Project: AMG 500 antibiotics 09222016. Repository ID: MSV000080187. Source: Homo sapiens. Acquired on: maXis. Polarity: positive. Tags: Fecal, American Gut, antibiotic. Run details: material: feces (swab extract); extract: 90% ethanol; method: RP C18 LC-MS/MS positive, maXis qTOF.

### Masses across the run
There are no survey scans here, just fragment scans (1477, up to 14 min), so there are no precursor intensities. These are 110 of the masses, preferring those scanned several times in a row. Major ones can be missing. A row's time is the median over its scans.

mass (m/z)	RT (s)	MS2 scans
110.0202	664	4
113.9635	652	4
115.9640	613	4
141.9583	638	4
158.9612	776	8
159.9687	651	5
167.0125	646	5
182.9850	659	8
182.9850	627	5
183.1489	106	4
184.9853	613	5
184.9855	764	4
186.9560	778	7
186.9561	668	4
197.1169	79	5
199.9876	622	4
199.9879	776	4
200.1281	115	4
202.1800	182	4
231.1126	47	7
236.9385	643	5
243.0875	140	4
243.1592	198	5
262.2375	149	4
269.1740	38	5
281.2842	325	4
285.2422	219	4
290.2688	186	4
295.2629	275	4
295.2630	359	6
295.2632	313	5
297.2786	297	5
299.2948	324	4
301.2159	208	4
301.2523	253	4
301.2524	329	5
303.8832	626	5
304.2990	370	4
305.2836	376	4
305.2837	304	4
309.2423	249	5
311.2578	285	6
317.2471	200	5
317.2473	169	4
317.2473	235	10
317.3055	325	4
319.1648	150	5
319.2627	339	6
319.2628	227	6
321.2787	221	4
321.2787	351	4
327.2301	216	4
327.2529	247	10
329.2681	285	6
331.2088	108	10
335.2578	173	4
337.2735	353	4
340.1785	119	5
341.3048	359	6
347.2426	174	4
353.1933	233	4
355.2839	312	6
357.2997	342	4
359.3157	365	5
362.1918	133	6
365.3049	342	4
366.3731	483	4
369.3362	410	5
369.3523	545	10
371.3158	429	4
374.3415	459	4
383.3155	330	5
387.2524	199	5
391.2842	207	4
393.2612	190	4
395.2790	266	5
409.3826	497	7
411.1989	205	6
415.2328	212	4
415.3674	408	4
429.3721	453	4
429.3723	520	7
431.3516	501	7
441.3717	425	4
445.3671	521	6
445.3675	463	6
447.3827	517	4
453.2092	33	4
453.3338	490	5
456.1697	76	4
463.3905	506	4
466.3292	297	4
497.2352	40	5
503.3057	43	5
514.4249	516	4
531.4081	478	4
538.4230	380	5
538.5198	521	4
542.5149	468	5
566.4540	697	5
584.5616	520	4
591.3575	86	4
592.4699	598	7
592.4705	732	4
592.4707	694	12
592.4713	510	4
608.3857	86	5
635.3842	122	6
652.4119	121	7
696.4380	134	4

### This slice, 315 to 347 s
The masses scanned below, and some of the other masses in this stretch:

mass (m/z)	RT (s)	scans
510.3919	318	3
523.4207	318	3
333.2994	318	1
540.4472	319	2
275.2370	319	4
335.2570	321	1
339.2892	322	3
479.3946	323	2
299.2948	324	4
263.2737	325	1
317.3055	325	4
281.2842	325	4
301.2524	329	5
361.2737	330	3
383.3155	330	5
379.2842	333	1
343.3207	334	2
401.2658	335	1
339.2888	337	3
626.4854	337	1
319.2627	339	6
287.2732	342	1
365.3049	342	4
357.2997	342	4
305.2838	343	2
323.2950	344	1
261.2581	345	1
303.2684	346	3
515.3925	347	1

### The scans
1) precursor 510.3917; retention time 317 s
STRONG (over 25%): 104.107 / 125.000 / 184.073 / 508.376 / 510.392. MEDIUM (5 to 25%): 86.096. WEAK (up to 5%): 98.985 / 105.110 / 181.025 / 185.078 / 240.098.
Likely formula C26H56NO6P ([M+H]+, ion C26H57NO6P+). Confidence 0.98. Class: Glycerophospholipids.
Fragment ions:
  m/z 86.096 C5H12N+
  m/z 104.107 C5H14NO+
  m/z 125.000 C2H6O4P+
  m/z 181.025 C5H10O5P+
  m/z 184.073 C5H15NO4P+
  m/z 510.392 precursor

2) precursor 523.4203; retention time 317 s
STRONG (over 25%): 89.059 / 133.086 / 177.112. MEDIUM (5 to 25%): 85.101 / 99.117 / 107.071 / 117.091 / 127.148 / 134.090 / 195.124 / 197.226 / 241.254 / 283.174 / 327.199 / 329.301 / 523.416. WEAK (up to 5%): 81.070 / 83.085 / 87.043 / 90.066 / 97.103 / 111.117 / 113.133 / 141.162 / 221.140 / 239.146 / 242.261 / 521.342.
Likely formula C28H58O8 ([M+H]+, ion C28H59O8+). Confidence 0.94. Class: Organooxygen compounds.
Possible structures for C28H58O8 [M+H]+ (probability):
  CCCCCCCCCCCCCCOCCOCCOCCOCCOCCOCCOCCO (0.45)
  other (0.55)
Fragment ions:
  m/z 81.070 C6H9+
  m/z 85.101 C6H13+
  m/z 99.117 C7H15+
  m/z 117.091 C6H13O2+
  m/z 127.148 C9H19+
  m/z 197.226 C14H29+
  m/z 283.174 C12H27O7+
  m/z 327.199 C14H31O8+
  m/z 523.416 precursor

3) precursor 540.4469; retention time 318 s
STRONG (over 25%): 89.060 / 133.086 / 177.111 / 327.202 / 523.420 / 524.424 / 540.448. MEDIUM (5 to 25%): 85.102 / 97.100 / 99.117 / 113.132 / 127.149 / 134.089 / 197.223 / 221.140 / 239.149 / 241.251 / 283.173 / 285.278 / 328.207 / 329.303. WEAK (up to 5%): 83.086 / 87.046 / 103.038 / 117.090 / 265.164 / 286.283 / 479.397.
Elutes with scan 2, and together they fit one molecule, C28H58O8, as [M+H]+ there and [M+NH4]+ here. Tentatively CCCCCCCCCCCCCCOCCOCCOCCOCCOCCOCCOCCO or a related isomer (C28H58O8, [M+NH4]+). Confidence 0.51. Class: Organooxygen compounds.
Fragment ions:
  m/z 85.102 C6H13+
  m/z 99.117 C7H15+
  m/z 113.132 C8H17+
  m/z 117.090 C6H13O2+
  m/z 127.149 C9H19+
  m/z 239.149 C10H23O6+
  m/z 241.251 C16H33O+
  m/z 265.164 C12H25O6+
  m/z 283.173 C12H27O7+
  m/z 285.278 C18H37O2+
  m/z 327.202 C14H31O8+
  m/z 523.420 C28H59O8+
  m/z 540.448 precursor

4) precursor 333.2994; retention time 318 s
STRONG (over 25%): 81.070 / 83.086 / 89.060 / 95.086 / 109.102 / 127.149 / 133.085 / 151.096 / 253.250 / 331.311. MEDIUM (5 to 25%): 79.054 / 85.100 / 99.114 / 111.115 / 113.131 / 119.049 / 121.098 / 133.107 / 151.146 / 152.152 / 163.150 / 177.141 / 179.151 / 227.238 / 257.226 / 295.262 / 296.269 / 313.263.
Best ion formula, uncertain: C19H41O4+. Confidence 0.88.
Possible structures for C19H40O4 [M+H]+ (probability):
  2-[2-(2-tridecoxyethoxy)ethoxy]ethanol, CCCCCCCCCCCCCOCCOCCOCCO (0.38)
  1-(methoxymethoxy)heptadecane-2,4-diol, CCCCCCCCCCCCCC(O)CC(O)COCOC (0.09)
  other (0.53)
Fragment ions:
  m/z 79.054 C6H7+
  m/z 81.070 C6H9+
  m/z 83.086 C6H11+
  m/z 85.100 C6H13+
  m/z 95.086 C7H11+
  m/z 109.102 C8H13+
  m/z 113.131 C8H17+
  m/z 151.096 C6H15O4+
  m/z 227.238 C15H31O+

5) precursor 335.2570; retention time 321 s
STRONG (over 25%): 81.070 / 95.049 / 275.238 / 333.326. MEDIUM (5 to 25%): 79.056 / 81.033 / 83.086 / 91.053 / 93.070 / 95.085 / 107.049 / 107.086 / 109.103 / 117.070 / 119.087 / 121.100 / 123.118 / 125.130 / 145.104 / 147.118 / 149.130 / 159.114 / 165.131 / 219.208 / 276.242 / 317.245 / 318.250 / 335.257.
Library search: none. Formula: undetermined. Mass differences fit H2O to 317.245. Small ions: 117.070 C9H9+, 107.086 C8H11+, 107.049 C7H7O+, 95.085 C7H11+, 95.049 C6H7O+, 93.070 C7H9+, 83.086 C6H11+, 81.070 C6H9+.

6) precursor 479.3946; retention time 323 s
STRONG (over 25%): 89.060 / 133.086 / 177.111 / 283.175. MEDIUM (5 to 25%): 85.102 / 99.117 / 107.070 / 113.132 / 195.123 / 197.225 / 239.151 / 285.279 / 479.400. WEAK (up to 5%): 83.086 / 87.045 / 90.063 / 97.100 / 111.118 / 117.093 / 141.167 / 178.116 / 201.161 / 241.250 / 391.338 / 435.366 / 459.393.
Likely formula C26H54O7 ([M+H]+, ion C26H55O7+). Confidence 0.97. Class: Organooxygen compounds.
Possible structures for C26H54O7 [M+H]+ (probability):
  3,6,9,12,15,18-Hexaoxadotriacontan-1-ol, CCCCCCCCCCCCCCOCCOCCOCCOCCOCCOCCO (0.47)
  other (0.53)
Fragment ions:
  m/z 85.102 C6H13+
  m/z 87.045 C4H7O2+
  m/z 99.117 C7H15+
  m/z 107.070 C4H11O3+
  m/z 113.132 C8H17+
  m/z 195.123 C8H19O5+
  m/z 197.225 C14H29+
  m/z 283.175 C12H27O7+
  m/z 285.279 C18H37O2+

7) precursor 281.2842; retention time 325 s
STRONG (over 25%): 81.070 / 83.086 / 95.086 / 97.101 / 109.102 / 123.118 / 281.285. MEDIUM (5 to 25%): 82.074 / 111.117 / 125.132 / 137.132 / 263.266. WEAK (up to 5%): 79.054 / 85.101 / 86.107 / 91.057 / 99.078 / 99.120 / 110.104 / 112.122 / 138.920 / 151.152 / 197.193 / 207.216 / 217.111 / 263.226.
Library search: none. Ranked ion formulas (unconfirmed): C19H37O+ 0.74. Under C19H37O+: assigned product ions: 137.132 C10H17+, 125.132 C9H17+, 111.117 C8H15+, 97.101 C7H13+, 95.086 C7H11+, 85.101 C6H13+, 83.086 C6H11+, 81.070 C6H9+.

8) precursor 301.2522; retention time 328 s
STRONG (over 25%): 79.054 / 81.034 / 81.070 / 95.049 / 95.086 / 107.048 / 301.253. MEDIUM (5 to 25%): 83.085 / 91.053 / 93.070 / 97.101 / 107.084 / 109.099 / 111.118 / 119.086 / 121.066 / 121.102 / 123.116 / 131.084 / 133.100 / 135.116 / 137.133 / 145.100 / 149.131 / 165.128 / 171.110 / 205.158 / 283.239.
Composition C21H33O+; not identified further. Confidence 0.99.
Fragment ions:
  m/z 79.054 C6H7+
  m/z 81.034 C5H5O+
  m/z 81.070 C6H9+
  m/z 83.085 C6H11+
  m/z 91.053 C7H7+
  m/z 93.070 C7H9+
  m/z 95.049 C6H7O+
  m/z 95.086 C7H11+
  m/z 97.101 C7H13+
  m/z 107.048 C7H7O+
  m/z 107.084 C8H11+
  m/z 119.086 C9H11+
  m/z 121.066 C8H9O+
  m/z 123.116 C9H15+
  m/z 131.084 C10H11+
  m/z 133.100 C10H13+
  m/z 135.116 C10H15+
  m/z 137.133 C10H17+
  m/z 149.131 C11H17+
  m/z 165.128 C11H17O+
  m/z 205.158 C14H21O+
  m/z 301.253 precursor

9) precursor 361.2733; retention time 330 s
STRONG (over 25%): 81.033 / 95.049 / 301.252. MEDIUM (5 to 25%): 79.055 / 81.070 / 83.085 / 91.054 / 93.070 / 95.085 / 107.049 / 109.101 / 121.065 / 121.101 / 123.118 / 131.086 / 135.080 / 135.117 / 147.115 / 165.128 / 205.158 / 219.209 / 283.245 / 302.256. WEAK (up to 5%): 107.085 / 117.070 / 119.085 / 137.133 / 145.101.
Best ion formula, uncertain: C23H37O3+. Confidence 0.78.
Fragment ions:
  m/z 79.055 C6H7+
  m/z 81.033 C5H5O+
  m/z 81.070 C6H9+
  m/z 83.085 C6H11+
  m/z 91.054 C7H7+
  m/z 93.070 C7H9+
  m/z 95.049 C6H7O+
  m/z 95.085 C7H11+
  m/z 107.049 C7H7O+
  m/z 107.085 C8H11+
  m/z 109.101 C8H13+
  m/z 117.070 C9H9+
  m/z 119.085 C9H11+
  m/z 121.065 C8H9O+
  m/z 121.101 C9H13+
  m/z 131.086 C10H11+
  m/z 135.080 C9H11O+
  m/z 135.117 C10H15+
  m/z 137.133 C10H17+
  m/z 145.101 C11H13+
  m/z 205.158 C14H21O+
  m/z 301.252 C21H33O+

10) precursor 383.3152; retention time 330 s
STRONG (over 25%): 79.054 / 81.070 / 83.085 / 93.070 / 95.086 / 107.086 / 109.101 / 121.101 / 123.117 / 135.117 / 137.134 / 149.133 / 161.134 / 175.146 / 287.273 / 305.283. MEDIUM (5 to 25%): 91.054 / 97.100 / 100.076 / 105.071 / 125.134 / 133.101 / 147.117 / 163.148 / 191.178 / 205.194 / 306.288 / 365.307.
Likely formula C23H42O4 ([M+H]+, ion C23H43O4+). Confidence 0.93.
Possible structures for C23H42O4 [M+H]+ (probability):
  2,4-dihydroxyhenicosa-12,15-dienyl acetate, CCCCCC=CCC=CCCCCCCCC(O)CC(O)COC(C)=O (0.37)
  other (0.63)
Fragment ions:
  m/z 79.054 C6H7+
  m/z 81.070 C6H9+
  m/z 83.085 C6H11+
  m/z 91.054 C7H7+
  m/z 93.070 C7H9+
  m/z 95.086 C7H11+
  m/z 105.071 C8H9+
  m/z 107.086 C8H11+
  m/z 109.101 C8H13+
  m/z 121.101 C9H13+
  m/z 123.117 C9H15+
  m/z 133.101 C10H13+
  m/z 135.117 C10H15+
  m/z 147.117 C11H15+
  m/z 149.133 C11H17+
  m/z 163.148 C12H19+
  m/z 205.194 C15H25+
  m/z 287.273 C21H35+
  m/z 305.283 C21H37O+

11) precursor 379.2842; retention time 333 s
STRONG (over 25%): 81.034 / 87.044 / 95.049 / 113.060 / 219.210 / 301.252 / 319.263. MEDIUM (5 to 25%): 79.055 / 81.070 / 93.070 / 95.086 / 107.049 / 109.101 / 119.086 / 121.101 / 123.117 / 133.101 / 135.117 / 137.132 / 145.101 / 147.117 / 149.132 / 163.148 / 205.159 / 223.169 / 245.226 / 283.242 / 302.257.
Composition C23H39O4+; not identified further. Confidence 1.00.
Fragment ions:
  m/z 79.055 C6H7+
  m/z 81.034 C5H5O+
  m/z 81.070 C6H9+
  m/z 87.044 C4H7O2+
  m/z 93.070 C7H9+
  m/z 95.049 C6H7O+
  m/z 95.086 C7H11+
  m/z 107.049 C7H7O+
  m/z 109.101 C8H13+
  m/z 113.060 C6H9O2+
  m/z 119.086 C9H11+
  m/z 121.101 C9H13+
  m/z 123.117 C9H15+
  m/z 133.101 C10H13+
  m/z 135.117 C10H15+
  m/z 137.132 C10H17+
  m/z 145.101 C11H13+
  m/z 147.117 C11H15+
  m/z 149.132 C11H17+
  m/z 163.148 C12H19+
  m/z 205.159 C14H21O+
  m/z 219.210 C16H27+
  m/z 223.169 C14H23O2+
  m/z 245.226 C18H29+
  m/z 283.242 C21H31+
  m/z 301.252 C21H33O+
  m/z 319.263 C21H35O2+

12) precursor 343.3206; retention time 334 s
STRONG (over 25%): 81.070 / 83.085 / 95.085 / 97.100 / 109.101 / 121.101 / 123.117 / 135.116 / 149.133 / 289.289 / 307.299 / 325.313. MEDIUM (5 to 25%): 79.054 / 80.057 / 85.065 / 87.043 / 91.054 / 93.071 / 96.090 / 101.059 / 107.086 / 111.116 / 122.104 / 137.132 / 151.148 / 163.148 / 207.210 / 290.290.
Likely formula C21H42O3 ([M+H]+, ion C21H43O3+). Confidence 0.98.
Fragment ions:
  m/z 79.054 C6H7+
  m/z 81.070 C6H9+
  m/z 83.085 C6H11+
  m/z 85.065 C5H9O+
  m/z 91.054 C7H7+
  m/z 93.071 C7H9+
  m/z 95.085 C7H11+
  m/z 97.100 C7H13+
  m/z 101.059 C5H9O2+
  m/z 109.101 C8H13+
  m/z 121.101 C9H13+
  m/z 123.117 C9H15+
  m/z 135.116 C10H15+
  m/z 137.132 C10H17+
  m/z 149.133 C11H17+
  m/z 151.148 C11H19+
  m/z 163.148 C12H19+
  m/z 289.289 C21H37+
  m/z 307.299 C21H39O+

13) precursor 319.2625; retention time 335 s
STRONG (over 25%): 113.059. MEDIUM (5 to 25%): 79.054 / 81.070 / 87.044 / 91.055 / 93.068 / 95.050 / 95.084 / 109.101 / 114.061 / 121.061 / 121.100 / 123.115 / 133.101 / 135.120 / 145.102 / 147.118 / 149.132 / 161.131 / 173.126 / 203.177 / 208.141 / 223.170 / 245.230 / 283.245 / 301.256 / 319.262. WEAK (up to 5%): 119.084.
Composition C21H35O2+; not identified further. Confidence 1.00.
Fragment ions:
  m/z 79.054 C6H7+
  m/z 81.070 C6H9+
  m/z 87.044 C4H7O2+
  m/z 95.050 C6H7O+
  m/z 109.101 C8H13+
  m/z 113.059 C6H9O2+
  m/z 133.101 C10H13+
  m/z 145.102 C11H13+
  m/z 149.132 C11H17+
  m/z 161.131 C12H17+
  m/z 223.170 C14H23O2+
  m/z 319.262 precursor

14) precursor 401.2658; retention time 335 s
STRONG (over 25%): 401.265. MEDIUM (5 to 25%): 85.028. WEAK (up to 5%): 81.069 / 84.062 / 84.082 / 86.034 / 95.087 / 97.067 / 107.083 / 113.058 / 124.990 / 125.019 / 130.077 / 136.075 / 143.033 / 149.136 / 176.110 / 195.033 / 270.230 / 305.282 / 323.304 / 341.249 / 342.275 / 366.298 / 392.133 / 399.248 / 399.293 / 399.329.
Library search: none. Formula: undetermined. Small ions: 85.028 C4H5O2+, 81.069 C6H9+.

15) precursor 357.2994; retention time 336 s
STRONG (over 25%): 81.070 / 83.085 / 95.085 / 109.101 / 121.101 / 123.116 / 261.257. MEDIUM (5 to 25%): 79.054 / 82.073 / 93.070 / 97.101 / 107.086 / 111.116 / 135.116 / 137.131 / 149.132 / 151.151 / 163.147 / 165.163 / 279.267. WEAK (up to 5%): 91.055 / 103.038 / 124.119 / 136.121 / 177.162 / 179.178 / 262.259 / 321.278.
Likely formula C21H40O4 ([M+H]+, ion C21H41O4+). Confidence 0.92.
Fragment ions:
  m/z 79.054 C6H7+
  m/z 81.070 C6H9+
  m/z 83.085 C6H11+
  m/z 93.070 C7H9+
  m/z 95.085 C7H11+
  m/z 97.101 C7H13+
  m/z 107.086 C8H11+
  m/z 109.101 C8H13+
  m/z 111.116 C8H15+
  m/z 121.101 C9H13+
  m/z 123.116 C9H15+
  m/z 135.116 C10H15+
  m/z 149.132 C11H17+
  m/z 163.147 C12H19+
  m/z 165.163 C12H21+
  m/z 179.178 C13H23+
  m/z 261.257 C19H33+
  m/z 279.267 C19H35O+
  m/z 321.278 C21H37O2+

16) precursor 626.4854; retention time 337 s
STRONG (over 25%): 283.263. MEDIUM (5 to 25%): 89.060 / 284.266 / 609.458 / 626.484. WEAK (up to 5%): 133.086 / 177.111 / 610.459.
Tentatively CCCCCCCCCCCCCCCC(=O)OCCOCCOCCOCCOCCOCCOCCOCCO or a related isomer (C32H64O10, [M+NH4]+). Confidence 0.69.
Fragment ions:
  m/z 89.060 C4H9O2+
  m/z 133.086 C6H13O3+
  m/z 283.263 C18H35O2+
  m/z 609.458 C32H65O10+
  m/z 626.484 precursor

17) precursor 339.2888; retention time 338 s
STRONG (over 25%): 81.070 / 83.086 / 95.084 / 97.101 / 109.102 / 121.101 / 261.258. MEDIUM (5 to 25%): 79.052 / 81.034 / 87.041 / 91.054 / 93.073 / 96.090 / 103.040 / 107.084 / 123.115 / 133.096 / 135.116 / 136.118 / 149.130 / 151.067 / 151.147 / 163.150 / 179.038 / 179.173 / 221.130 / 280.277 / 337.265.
Composition C21H39O3+; not identified further. Confidence 1.00.
Fragment ions:
  m/z 81.034 C5H5O+
  m/z 81.070 C6H9+
  m/z 83.086 C6H11+
  m/z 91.054 C7H7+
  m/z 95.084 C7H11+
  m/z 97.101 C7H13+
  m/z 107.084 C8H11+
  m/z 109.102 C8H13+
  m/z 121.101 C9H13+
  m/z 135.116 C10H15+
  m/z 151.147 C11H19+
  m/z 261.258 C19H33+

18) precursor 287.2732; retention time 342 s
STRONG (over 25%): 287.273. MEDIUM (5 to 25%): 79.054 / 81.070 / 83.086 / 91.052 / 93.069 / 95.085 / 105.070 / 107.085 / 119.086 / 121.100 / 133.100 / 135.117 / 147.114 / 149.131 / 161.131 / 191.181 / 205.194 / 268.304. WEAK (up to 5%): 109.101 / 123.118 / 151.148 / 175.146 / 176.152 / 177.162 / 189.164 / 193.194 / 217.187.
Composition C21H35+; not identified further. Confidence 0.99.
Fragment ions:
  m/z 79.054 C6H7+
  m/z 81.070 C6H9+
  m/z 83.086 C6H11+
  m/z 93.069 C7H9+
  m/z 95.085 C7H11+
  m/z 105.070 C8H9+
  m/z 107.085 C8H11+
  m/z 109.101 C8H13+
  m/z 119.086 C9H11+
  m/z 121.100 C9H13+
  m/z 133.100 C10H13+
  m/z 135.117 C10H15+
  m/z 151.148 C11H19+
  m/z 161.131 C12H17+
  m/z 189.164 C14H21+
  m/z 193.194 C14H25+
  m/z 205.194 C15H25+
  m/z 287.273 precursor

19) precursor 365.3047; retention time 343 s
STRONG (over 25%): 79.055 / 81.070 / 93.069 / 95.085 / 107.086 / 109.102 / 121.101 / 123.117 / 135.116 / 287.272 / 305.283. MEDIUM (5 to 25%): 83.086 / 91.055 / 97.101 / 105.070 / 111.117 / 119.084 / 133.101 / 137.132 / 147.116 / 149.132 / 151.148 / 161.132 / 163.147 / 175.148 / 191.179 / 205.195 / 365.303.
Composition C23H41O3+; not identified further. Confidence 1.00.
Fragment ions:
  m/z 79.055 C6H7+
  m/z 81.070 C6H9+
  m/z 83.086 C6H11+
  m/z 91.055 C7H7+
  m/z 93.069 C7H9+
  m/z 95.085 C7H11+
  m/z 97.101 C7H13+
  m/z 105.070 C8H9+
  m/z 107.086 C8H11+
  m/z 109.102 C8H13+
  m/z 111.117 C8H15+
  m/z 119.084 C9H11+
  m/z 121.101 C9H13+
  m/z 123.117 C9H15+
  m/z 133.101 C10H13+
  m/z 135.116 C10H15+
  m/z 137.132 C10H17+
  m/z 147.116 C11H15+
  m/z 149.132 C11H17+
  m/z 151.148 C11H19+
  m/z 161.132 C12H17+
  m/z 163.147 C12H19+
  m/z 175.148 C13H19+
  m/z 191.179 C14H23+
  m/z 205.195 C15H25+
  m/z 287.272 C21H35+
  m/z 305.283 C21H37O+
  m/z 365.303 precursor

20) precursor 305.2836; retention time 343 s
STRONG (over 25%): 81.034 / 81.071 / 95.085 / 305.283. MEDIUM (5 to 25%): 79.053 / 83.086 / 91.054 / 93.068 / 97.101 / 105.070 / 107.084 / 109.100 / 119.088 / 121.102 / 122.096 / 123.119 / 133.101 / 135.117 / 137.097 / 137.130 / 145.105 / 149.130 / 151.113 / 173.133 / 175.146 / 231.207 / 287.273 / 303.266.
Composition C21H37O+; not identified further. Confidence 1.00.
Fragment ions:
  m/z 79.053 C6H7+
  m/z 81.034 C5H5O+
  m/z 83.086 C6H11+
  m/z 91.054 C7H7+
  m/z 95.085 C7H11+
  m/z 97.101 C7H13+
  m/z 105.070 C8H9+
  m/z 121.102 C9H13+
  m/z 133.101 C10H13+
  m/z 135.117 C10H15+
  m/z 287.273 C21H35+
  m/z 305.283 precursor

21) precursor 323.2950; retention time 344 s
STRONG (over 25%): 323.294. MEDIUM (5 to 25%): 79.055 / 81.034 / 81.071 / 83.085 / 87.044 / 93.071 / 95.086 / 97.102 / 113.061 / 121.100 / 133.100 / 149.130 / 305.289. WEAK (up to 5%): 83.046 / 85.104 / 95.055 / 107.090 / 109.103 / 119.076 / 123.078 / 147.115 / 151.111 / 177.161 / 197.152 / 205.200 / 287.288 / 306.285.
Composition C21H39O2+; not identified further. A better scan would help confirm this.

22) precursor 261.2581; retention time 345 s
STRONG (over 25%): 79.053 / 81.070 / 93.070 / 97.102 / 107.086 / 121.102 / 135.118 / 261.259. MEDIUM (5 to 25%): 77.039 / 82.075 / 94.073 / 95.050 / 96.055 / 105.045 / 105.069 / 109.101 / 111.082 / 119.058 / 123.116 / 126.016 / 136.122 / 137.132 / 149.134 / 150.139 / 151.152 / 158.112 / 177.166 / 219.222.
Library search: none. Formula: undetermined. Small ions: 137.132 C10H17+, 123.116 C9H15+, 109.101 C8H13+, 107.086 C8H11+, 105.069 C8H9+, 97.102 C7H13+, 93.070 C7H9+, 81.070 C6H9+, 77.039 C6H5+.

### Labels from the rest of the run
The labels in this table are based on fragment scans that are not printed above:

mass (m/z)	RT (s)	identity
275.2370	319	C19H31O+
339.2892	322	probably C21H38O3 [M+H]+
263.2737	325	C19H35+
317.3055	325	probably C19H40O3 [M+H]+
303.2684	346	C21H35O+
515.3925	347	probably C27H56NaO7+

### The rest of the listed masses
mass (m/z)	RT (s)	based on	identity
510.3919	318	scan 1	probably C26H56NO6P [M+H]+
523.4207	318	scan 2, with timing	probably [M+H]+ of the molecule that gives 540.4472 (tentatively CCCCCCCCCCCCCCOCCOCCOCCOCCOCCOCCOCCO or an isomer), usually a lab contaminant
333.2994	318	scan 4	tentatively C19H41O4+
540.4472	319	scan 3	tentatively CCCCCCCCCCCCCCOCCOCCOCCOCCOCCOCCOCCO or an isomer, C28H58O8 [M+NH4]+, usually a lab contaminant
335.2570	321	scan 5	unassigned
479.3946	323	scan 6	probably C26H54O7 [M+H]+, in a PEG-type series, so probably a contaminant
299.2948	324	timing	probably [M+H-H2O]+ of the molecule that gives 317.3055 (C19H40O3)
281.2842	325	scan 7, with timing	probably [M+H-2H2O]+ of the molecule that gives 317.3055 (C19H40O3)
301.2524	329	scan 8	C21H33O+
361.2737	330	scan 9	tentatively C23H37O3+
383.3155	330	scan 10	probably C23H42O4 [M+H]+
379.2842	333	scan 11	C23H39O4+
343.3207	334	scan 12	probably C21H42O3 [M+H]+
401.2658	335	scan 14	unassigned
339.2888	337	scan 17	C21H39O3+
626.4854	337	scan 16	tentatively CCCCCCCCCCCCCCCC(=O)OCCOCCOCCOCCOCCOCCOCCOCCO or an isomer, C32H64O10 [M+NH4]+, usually a lab contaminant
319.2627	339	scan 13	C21H35O2+
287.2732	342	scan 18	C21H35+
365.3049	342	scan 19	C23H41O3+
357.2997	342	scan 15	probably C21H40O4 [M+H]+
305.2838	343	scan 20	C21H37O+
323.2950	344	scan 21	probably C21H39O2+
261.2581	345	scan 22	unassigned

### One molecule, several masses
- At 319 s, 2 masses probably come from one molecule, tentatively CCCCCCCCCCCCCCOCCOCCOCCOCCOCCOCCOCCO or an isomer (C28H58O8), usually a lab contaminant: 540.4472 [M+NH4]+ and 523.4207 [M+H]+.
- At 325 s, 3 masses probably come from one molecule, C19H40O3: 317.3055 [M+H]+, 299.2948 [M+H-H2O]+ and 281.2842 [M+H-2H2O]+.